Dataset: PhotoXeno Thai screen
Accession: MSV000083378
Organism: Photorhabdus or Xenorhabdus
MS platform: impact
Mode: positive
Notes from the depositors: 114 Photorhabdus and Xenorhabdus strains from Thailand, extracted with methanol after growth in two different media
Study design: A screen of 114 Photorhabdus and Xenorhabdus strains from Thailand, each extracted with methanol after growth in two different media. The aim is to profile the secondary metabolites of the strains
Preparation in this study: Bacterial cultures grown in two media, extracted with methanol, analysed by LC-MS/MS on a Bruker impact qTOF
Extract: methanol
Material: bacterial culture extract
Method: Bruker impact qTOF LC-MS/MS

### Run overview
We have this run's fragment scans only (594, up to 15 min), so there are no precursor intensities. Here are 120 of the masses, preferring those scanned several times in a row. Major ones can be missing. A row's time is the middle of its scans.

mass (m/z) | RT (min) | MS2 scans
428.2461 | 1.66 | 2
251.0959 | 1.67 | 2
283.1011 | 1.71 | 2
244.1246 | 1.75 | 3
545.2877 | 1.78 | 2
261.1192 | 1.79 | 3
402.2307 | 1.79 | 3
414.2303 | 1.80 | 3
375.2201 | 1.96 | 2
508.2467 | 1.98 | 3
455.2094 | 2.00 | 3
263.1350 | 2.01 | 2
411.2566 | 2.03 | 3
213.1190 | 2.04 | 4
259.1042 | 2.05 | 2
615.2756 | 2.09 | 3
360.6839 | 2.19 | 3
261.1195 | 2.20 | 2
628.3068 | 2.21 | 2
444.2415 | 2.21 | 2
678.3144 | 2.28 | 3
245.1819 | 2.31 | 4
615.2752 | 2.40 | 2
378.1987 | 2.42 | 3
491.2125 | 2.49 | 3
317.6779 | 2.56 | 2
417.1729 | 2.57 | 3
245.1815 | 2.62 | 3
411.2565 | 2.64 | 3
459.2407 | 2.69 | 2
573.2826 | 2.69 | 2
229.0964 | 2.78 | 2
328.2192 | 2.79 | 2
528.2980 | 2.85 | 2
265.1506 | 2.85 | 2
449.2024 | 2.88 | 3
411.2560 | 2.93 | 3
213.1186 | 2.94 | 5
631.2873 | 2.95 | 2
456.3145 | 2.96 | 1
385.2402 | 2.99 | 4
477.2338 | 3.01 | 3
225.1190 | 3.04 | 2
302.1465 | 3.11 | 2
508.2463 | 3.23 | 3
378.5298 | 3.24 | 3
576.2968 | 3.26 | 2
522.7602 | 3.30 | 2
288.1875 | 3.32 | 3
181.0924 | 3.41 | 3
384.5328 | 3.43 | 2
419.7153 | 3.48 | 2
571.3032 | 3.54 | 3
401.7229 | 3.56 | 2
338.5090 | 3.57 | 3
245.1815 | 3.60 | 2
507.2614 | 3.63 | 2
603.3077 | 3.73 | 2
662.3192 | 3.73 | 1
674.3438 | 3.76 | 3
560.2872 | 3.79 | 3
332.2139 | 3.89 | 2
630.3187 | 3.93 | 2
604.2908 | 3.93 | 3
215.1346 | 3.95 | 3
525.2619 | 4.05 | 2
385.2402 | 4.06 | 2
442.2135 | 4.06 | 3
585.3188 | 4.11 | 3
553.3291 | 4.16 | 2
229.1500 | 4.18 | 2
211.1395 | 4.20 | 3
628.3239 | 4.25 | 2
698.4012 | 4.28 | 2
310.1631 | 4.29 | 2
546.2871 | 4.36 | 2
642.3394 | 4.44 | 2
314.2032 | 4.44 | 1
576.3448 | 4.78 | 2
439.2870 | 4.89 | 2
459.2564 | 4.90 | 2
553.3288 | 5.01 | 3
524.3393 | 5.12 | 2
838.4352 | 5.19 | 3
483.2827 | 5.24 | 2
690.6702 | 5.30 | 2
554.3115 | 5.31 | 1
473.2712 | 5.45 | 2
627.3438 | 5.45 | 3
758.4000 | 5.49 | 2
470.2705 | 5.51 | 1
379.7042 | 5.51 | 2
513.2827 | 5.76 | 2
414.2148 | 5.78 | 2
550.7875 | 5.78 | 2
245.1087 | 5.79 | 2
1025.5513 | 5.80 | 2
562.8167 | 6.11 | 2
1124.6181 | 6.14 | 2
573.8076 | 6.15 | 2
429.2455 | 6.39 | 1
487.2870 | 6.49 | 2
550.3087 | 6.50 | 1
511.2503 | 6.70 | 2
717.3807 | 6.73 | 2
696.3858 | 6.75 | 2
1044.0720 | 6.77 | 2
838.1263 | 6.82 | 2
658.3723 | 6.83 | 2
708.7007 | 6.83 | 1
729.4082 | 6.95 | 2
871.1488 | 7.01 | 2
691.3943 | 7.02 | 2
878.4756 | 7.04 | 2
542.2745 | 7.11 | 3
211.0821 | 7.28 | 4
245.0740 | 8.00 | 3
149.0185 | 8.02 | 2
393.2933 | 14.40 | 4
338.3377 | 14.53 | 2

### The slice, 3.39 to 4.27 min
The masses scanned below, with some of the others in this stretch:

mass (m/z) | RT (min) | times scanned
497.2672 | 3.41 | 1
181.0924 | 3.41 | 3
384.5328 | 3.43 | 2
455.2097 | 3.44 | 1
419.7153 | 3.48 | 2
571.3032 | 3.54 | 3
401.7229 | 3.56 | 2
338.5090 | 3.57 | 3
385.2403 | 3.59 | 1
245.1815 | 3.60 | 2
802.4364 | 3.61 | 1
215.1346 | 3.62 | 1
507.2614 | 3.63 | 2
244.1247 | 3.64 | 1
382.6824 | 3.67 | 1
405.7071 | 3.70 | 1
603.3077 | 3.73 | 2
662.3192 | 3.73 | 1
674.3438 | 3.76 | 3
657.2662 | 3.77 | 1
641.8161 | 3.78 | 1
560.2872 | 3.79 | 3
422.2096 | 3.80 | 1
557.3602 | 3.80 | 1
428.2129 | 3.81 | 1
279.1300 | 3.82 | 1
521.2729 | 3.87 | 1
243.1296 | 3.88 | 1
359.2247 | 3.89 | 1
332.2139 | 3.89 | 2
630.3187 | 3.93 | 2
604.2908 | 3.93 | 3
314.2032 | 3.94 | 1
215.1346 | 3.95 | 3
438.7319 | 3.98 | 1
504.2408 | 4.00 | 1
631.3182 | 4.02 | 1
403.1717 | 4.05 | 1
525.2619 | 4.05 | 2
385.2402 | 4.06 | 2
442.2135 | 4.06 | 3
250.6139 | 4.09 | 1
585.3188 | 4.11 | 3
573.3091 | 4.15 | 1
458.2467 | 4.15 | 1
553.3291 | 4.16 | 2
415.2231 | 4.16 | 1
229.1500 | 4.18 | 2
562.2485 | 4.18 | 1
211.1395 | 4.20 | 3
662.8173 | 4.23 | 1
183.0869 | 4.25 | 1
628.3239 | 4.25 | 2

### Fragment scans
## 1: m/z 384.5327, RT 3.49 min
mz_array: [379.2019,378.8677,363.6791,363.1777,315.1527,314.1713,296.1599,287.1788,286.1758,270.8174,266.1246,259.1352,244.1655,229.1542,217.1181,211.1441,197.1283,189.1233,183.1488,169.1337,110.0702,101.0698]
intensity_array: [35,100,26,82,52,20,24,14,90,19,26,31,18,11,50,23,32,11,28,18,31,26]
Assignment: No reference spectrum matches. No formula scored well. By mass alone: 101.0698 C4H9N2O+.

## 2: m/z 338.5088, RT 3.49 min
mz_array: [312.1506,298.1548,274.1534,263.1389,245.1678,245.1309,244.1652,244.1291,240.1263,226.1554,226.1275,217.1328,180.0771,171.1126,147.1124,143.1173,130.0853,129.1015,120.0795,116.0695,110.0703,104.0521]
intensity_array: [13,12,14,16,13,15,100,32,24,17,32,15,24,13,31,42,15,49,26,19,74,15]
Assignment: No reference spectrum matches. No formula scored well. By mass alone: 116.0695 C5H10NO2+.

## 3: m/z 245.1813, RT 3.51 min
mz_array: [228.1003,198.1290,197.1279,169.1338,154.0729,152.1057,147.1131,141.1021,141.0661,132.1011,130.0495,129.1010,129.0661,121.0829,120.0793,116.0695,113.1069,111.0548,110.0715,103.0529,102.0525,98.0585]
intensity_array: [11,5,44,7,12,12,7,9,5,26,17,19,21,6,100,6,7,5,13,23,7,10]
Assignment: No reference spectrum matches. No formula scored well. By mass alone: 113.1069 C6H13N2+, 102.0525 C4H8NO2+.

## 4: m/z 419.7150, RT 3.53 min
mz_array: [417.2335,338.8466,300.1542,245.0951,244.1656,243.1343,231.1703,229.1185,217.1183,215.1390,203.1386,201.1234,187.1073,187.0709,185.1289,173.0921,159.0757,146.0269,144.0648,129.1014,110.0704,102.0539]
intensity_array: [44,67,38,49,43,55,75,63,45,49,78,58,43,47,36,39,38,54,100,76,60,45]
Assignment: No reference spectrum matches. No formula scored well. By mass alone: 102.0539 C4H8NO2+.

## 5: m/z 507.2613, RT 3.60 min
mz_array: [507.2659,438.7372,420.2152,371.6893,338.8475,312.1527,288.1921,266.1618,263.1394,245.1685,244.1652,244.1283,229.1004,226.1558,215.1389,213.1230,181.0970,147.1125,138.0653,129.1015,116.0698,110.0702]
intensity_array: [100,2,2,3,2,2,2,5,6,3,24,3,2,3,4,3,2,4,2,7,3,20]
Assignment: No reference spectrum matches. No formula scored well. By mass alone: 116.0698 C5H10NO2+.

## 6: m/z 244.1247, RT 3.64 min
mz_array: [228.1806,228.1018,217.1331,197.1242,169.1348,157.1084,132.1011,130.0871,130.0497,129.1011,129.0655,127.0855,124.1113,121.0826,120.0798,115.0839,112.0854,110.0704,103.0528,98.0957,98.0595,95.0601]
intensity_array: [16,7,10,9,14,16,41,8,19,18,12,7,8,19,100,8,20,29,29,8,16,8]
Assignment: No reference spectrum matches. No formula scored well.

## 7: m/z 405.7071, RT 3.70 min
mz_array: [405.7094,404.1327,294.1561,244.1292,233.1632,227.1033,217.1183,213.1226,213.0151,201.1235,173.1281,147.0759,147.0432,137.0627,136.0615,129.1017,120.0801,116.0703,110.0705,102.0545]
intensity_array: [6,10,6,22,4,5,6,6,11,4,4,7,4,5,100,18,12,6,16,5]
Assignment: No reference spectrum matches. No formula scored well. By mass alone: 116.0703 C5H10NO2+, 102.0545 C4H8NO2+.

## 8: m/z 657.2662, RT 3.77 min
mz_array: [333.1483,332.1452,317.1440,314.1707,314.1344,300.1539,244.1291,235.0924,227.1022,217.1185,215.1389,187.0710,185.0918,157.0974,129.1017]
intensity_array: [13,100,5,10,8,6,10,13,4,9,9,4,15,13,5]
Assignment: C27H41N6O13+; most likely C27H40N6O13 as [M+H]+. No structure assigned. Estimated probability 0.90.
Peak formulas, by exact mass:
- 157.0974 = C7H13N2O2+
- 185.0918 = C8H13N2O3+
- 300.1539 = C13H22N3O5+
Possible structures for C27H40N6O13 [M+H]+ (probability):
- CC(C)C(NC(=O)C(CC(=O)O)NC(=O)C1CCC(=O)N1)C(=O)N1CCCC1C(=O)NC(CO)C(=O)NC(CCC(=O)O)C(=O)O (in silico) 0.22
- not listed 0.78

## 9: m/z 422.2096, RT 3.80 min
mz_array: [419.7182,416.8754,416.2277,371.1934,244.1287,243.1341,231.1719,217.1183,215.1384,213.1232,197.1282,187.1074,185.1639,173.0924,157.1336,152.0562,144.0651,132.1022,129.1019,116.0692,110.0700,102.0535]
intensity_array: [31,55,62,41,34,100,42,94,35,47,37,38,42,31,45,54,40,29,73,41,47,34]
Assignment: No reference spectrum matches. No formula scored well. By mass alone: 116.0692 C5H10NO2+, 102.0535 C4H8NO2+.

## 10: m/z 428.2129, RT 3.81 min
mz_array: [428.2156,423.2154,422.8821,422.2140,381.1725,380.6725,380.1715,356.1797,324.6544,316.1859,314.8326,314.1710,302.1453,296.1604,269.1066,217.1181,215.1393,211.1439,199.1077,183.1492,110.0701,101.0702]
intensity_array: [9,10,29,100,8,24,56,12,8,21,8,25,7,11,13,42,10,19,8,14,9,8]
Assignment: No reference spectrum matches. No formula scored well. By mass alone: 101.0702 C4H9N2O+.

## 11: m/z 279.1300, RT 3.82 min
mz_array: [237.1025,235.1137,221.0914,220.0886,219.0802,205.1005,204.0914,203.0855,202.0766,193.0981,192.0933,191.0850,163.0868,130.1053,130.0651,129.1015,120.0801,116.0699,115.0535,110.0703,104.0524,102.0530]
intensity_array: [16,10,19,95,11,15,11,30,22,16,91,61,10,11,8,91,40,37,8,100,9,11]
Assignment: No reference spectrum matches. No formula scored well. By mass alone: 116.0699 C5H10NO2+, 102.0530 C4H8NO2+.

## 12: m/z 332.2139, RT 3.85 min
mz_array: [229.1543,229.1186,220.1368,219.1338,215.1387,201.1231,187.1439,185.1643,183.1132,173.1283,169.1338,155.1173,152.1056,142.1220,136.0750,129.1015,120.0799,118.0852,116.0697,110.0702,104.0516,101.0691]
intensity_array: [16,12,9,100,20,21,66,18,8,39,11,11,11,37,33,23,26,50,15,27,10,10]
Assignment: Best ion formula, uncertain: C15H30N3O5+. Another ion of the same compound would help confirm this. Estimated probability 0.57.
Peak formulas, by exact mass:
- 101.0691 = C4H9N2O+
- 110.0702 = C5H8N3+
- 116.0697 = C5H10NO2+
- 118.0852 = C5H12NO2+
- 136.0750 = C8H10NO+
- 142.1220 = C8H16NO+
- 152.1056 = C9H14NO+
- 155.1173 = C8H15N2O+
- 169.1338 = C9H17N2O+
- 173.1283 = C8H17N2O2+
- 183.1132 = C9H15N2O2+
- 185.1643 = C10H21N2O+
- 187.1439 = C9H19N2O2+
- 201.1231 = C9H17N2O3+
- 219.1338 = C9H19N2O4+
- 229.1186 = C10H17N2O4+

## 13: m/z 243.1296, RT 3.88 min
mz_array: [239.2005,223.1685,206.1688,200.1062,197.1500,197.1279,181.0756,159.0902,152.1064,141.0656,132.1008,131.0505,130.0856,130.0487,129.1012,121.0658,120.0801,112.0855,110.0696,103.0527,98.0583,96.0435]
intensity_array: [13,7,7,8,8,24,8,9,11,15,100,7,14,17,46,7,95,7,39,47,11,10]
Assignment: C11H19N2O4+; most likely C11H18N2O4 as [M+H]+. No structure assigned. A better scan would help confirm this. Estimated probability 0.74.
Peak formulas, by exact mass:
- 96.0435 = C5H6NO+
- 98.0583 = C5H8NO+
- 103.0527 = C8H7+
- 121.0658 = C8H9O+
- 130.0487 = C5H8NO3+
- 130.0856 = C6H12NO2+
- 132.1008 = C6H14NO2+
- 141.0656 = C6H9N2O2+
- 152.1064 = C9H14NO+ (loss of C2H5NO3)
- 159.0902 = C10H11N2+
- 197.1279 = C10H17N2O2+ (loss of CH2O2)
Possible structures for C11H18N2O4 [M+H]+ (probability):
- Pyroglutamylleucine, CC(C)CC(NC(=O)C1CCC(=O)N1)C(=O)O 0.09
- CC(C)CC1NC(=O)C(CCC(=O)O)NC1=O 0.04
- not listed 0.87

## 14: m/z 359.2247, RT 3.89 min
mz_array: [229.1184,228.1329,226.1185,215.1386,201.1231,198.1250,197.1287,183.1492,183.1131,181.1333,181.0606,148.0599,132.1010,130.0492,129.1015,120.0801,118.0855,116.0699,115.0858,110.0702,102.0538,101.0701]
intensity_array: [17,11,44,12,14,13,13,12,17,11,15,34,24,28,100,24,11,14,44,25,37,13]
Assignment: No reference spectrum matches. No formula scored well. By mass alone: 118.0855 C5H12NO2+, 116.0699 C5H10NO2+, 115.0858 C5H11N2O+, 102.0538 C4H8NO2+, 101.0701 C4H9N2O+.

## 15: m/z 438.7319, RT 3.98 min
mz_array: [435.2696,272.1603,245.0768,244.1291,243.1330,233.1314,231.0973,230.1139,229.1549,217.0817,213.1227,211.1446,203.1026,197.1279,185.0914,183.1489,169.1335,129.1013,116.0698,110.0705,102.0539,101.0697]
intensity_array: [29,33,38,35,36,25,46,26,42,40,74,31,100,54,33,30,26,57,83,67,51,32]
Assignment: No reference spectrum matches. No formula scored well. By mass alone: 116.0698 C5H10NO2+, 102.0539 C4H8NO2+, 101.0697 C4H9N2O+.

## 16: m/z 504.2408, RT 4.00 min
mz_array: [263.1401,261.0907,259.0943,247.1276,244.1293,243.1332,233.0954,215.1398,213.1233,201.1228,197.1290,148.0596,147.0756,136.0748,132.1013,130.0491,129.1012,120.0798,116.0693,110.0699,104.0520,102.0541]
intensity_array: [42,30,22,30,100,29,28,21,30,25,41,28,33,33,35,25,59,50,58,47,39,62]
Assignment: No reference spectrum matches. No formula scored well. By mass alone: 116.0693 C5H10NO2+, 102.0541 C4H8NO2+.

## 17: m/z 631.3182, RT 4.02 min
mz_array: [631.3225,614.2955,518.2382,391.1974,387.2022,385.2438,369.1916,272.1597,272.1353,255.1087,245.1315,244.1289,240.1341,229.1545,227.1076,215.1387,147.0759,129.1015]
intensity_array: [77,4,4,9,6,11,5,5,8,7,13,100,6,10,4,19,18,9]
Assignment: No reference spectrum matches. Candidate ion formulas, none certain: C33H47N2O10+ 0.12.

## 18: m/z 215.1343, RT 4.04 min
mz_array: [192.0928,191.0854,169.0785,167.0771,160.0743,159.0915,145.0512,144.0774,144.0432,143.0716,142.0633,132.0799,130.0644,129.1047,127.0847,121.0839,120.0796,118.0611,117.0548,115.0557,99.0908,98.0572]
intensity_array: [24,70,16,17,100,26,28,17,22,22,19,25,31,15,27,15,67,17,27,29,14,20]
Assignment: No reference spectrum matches. No formula scored well.

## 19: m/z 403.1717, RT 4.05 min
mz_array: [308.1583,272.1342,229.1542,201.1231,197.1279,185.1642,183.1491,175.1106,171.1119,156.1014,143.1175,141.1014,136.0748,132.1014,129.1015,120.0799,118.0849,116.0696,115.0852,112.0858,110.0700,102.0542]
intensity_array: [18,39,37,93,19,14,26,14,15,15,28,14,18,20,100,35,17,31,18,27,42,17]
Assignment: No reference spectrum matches. No formula scored well. By mass alone: 118.0849 C5H12NO2+, 116.0696 C5H10NO2+, 115.0852 C5H11N2O+, 102.0542 C4H8NO2+.

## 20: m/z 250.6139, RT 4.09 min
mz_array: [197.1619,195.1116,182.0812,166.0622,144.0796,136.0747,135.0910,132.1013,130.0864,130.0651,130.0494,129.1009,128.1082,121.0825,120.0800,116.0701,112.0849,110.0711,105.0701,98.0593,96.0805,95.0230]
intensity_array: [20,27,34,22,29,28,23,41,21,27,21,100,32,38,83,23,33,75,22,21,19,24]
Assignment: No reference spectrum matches. No formula scored well.

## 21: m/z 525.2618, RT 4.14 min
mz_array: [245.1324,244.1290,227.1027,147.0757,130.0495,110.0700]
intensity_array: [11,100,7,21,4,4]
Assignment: Best ion formula, uncertain: C23H37N6O8+. Estimated probability 0.53.
Peak formulas, by exact mass:
- 110.0700 = C5H8N3+
- 130.0495 = C5H8NO3+
- 147.0757 = C5H11N2O3+

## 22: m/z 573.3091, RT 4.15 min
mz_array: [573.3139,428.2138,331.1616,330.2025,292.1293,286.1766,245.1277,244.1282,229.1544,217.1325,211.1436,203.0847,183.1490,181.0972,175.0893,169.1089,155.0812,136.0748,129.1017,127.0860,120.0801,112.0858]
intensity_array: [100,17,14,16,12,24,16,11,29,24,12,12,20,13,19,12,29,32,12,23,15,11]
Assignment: C27H41N8O6+; most likely C27H40N8O6 as [M+H]+. No structure assigned. A better scan would help confirm this. Estimated probability 0.78.
Peak formulas, by exact mass:
- 112.0858 = C5H10N3+
- 127.0860 = C6H11N2O+
- 136.0748 = C8H10NO+
- 155.0812 = C7H11N2O2+
- 181.0972 = C9H13N2O2+
- 203.0847 = C16H11+
- 211.1436 = C11H19N2O2+
- 217.1325 = C13H17N2O+
- 573.3139 = C27H41N8O6+ precursor

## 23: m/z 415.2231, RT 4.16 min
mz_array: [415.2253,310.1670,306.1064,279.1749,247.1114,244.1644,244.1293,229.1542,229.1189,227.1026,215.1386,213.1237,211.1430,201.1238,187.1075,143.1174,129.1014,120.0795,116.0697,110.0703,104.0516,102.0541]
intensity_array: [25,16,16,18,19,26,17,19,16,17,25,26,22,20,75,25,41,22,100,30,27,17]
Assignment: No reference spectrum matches. Candidate ion formulas, none certain: C20H35N2O5S+ 0.12. By mass alone: 116.0697 C5H10NO2+, 102.0541 C4H8NO2+.

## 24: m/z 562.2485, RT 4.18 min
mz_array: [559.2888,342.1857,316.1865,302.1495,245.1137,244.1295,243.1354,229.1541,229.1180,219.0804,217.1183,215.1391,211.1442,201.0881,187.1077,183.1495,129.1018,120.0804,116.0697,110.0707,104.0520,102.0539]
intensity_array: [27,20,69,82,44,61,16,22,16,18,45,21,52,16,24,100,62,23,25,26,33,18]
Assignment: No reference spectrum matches. No formula scored well. By mass alone: 116.0697 C5H10NO2+, 102.0539 C4H8NO2+.

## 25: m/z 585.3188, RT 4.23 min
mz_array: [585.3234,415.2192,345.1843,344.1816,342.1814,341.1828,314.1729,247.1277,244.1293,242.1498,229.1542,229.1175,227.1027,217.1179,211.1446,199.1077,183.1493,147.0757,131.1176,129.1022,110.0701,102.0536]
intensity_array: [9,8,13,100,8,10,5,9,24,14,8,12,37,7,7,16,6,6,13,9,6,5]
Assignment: C26H45N6O9+; most likely C26H44N6O9 as [M+H]+. No structure assigned. Estimated probability 0.97.
Peak formulas, by exact mass:
- 102.0536 = C4H8NO2+
- 110.0701 = C5H8N3+
- 131.1176 = C6H15N2O+
- 147.0757 = C5H11N2O3+
- 199.1077 = C9H15N2O3+
- 341.1828 = C15H25N4O5+
- 585.3234 = C26H45N6O9+ precursor

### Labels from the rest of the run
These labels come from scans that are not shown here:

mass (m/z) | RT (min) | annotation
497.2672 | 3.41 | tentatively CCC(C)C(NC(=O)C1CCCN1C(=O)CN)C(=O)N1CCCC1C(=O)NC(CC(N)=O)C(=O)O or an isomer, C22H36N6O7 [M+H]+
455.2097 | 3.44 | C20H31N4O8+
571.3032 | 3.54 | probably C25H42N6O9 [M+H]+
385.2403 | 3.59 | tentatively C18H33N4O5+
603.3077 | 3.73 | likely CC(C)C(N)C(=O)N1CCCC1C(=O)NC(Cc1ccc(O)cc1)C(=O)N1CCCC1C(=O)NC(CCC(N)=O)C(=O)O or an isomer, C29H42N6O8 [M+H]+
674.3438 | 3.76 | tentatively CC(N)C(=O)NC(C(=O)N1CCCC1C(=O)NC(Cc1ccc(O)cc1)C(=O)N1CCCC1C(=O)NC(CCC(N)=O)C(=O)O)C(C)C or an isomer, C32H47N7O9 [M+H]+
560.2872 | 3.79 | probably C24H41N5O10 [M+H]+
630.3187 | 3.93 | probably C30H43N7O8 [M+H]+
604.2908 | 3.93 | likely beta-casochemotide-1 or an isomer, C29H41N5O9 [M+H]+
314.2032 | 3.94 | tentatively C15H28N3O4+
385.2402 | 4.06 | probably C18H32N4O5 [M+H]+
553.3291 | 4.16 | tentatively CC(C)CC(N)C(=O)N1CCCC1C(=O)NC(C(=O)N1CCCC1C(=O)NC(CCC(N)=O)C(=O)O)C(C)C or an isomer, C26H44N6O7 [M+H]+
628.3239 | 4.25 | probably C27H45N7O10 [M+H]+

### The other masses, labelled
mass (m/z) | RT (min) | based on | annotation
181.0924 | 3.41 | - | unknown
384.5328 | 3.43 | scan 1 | unknown
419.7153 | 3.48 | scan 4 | unknown
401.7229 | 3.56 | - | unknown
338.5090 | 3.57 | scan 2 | unknown
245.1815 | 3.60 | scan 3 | unknown
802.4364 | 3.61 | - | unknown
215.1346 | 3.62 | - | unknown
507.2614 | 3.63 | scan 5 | unknown
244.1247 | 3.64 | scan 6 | unknown
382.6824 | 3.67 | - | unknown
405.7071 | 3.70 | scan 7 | unknown
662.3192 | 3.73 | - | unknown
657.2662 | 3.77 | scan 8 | probably C27H40N6O13 [M+H]+
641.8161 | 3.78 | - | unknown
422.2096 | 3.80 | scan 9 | unknown
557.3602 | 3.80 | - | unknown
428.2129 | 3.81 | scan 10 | unknown
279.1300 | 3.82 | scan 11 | unknown
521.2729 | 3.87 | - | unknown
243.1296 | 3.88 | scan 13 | probably C11H18N2O4 [M+H]+
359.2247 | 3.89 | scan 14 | unknown
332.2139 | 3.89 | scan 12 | tentatively C15H30N3O5+
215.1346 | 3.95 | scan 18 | unknown
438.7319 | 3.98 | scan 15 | unknown
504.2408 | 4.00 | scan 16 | unknown
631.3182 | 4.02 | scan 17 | unknown
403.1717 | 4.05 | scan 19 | unknown
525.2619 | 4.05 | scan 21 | tentatively C23H37N6O8+
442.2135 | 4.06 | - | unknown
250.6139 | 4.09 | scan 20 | unknown
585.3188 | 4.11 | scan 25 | probably C26H44N6O9 [M+H]+
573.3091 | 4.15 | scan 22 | probably C27H40N8O6 [M+H]+
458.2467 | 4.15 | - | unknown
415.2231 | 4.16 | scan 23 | unknown
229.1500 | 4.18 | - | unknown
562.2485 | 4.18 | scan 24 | unknown
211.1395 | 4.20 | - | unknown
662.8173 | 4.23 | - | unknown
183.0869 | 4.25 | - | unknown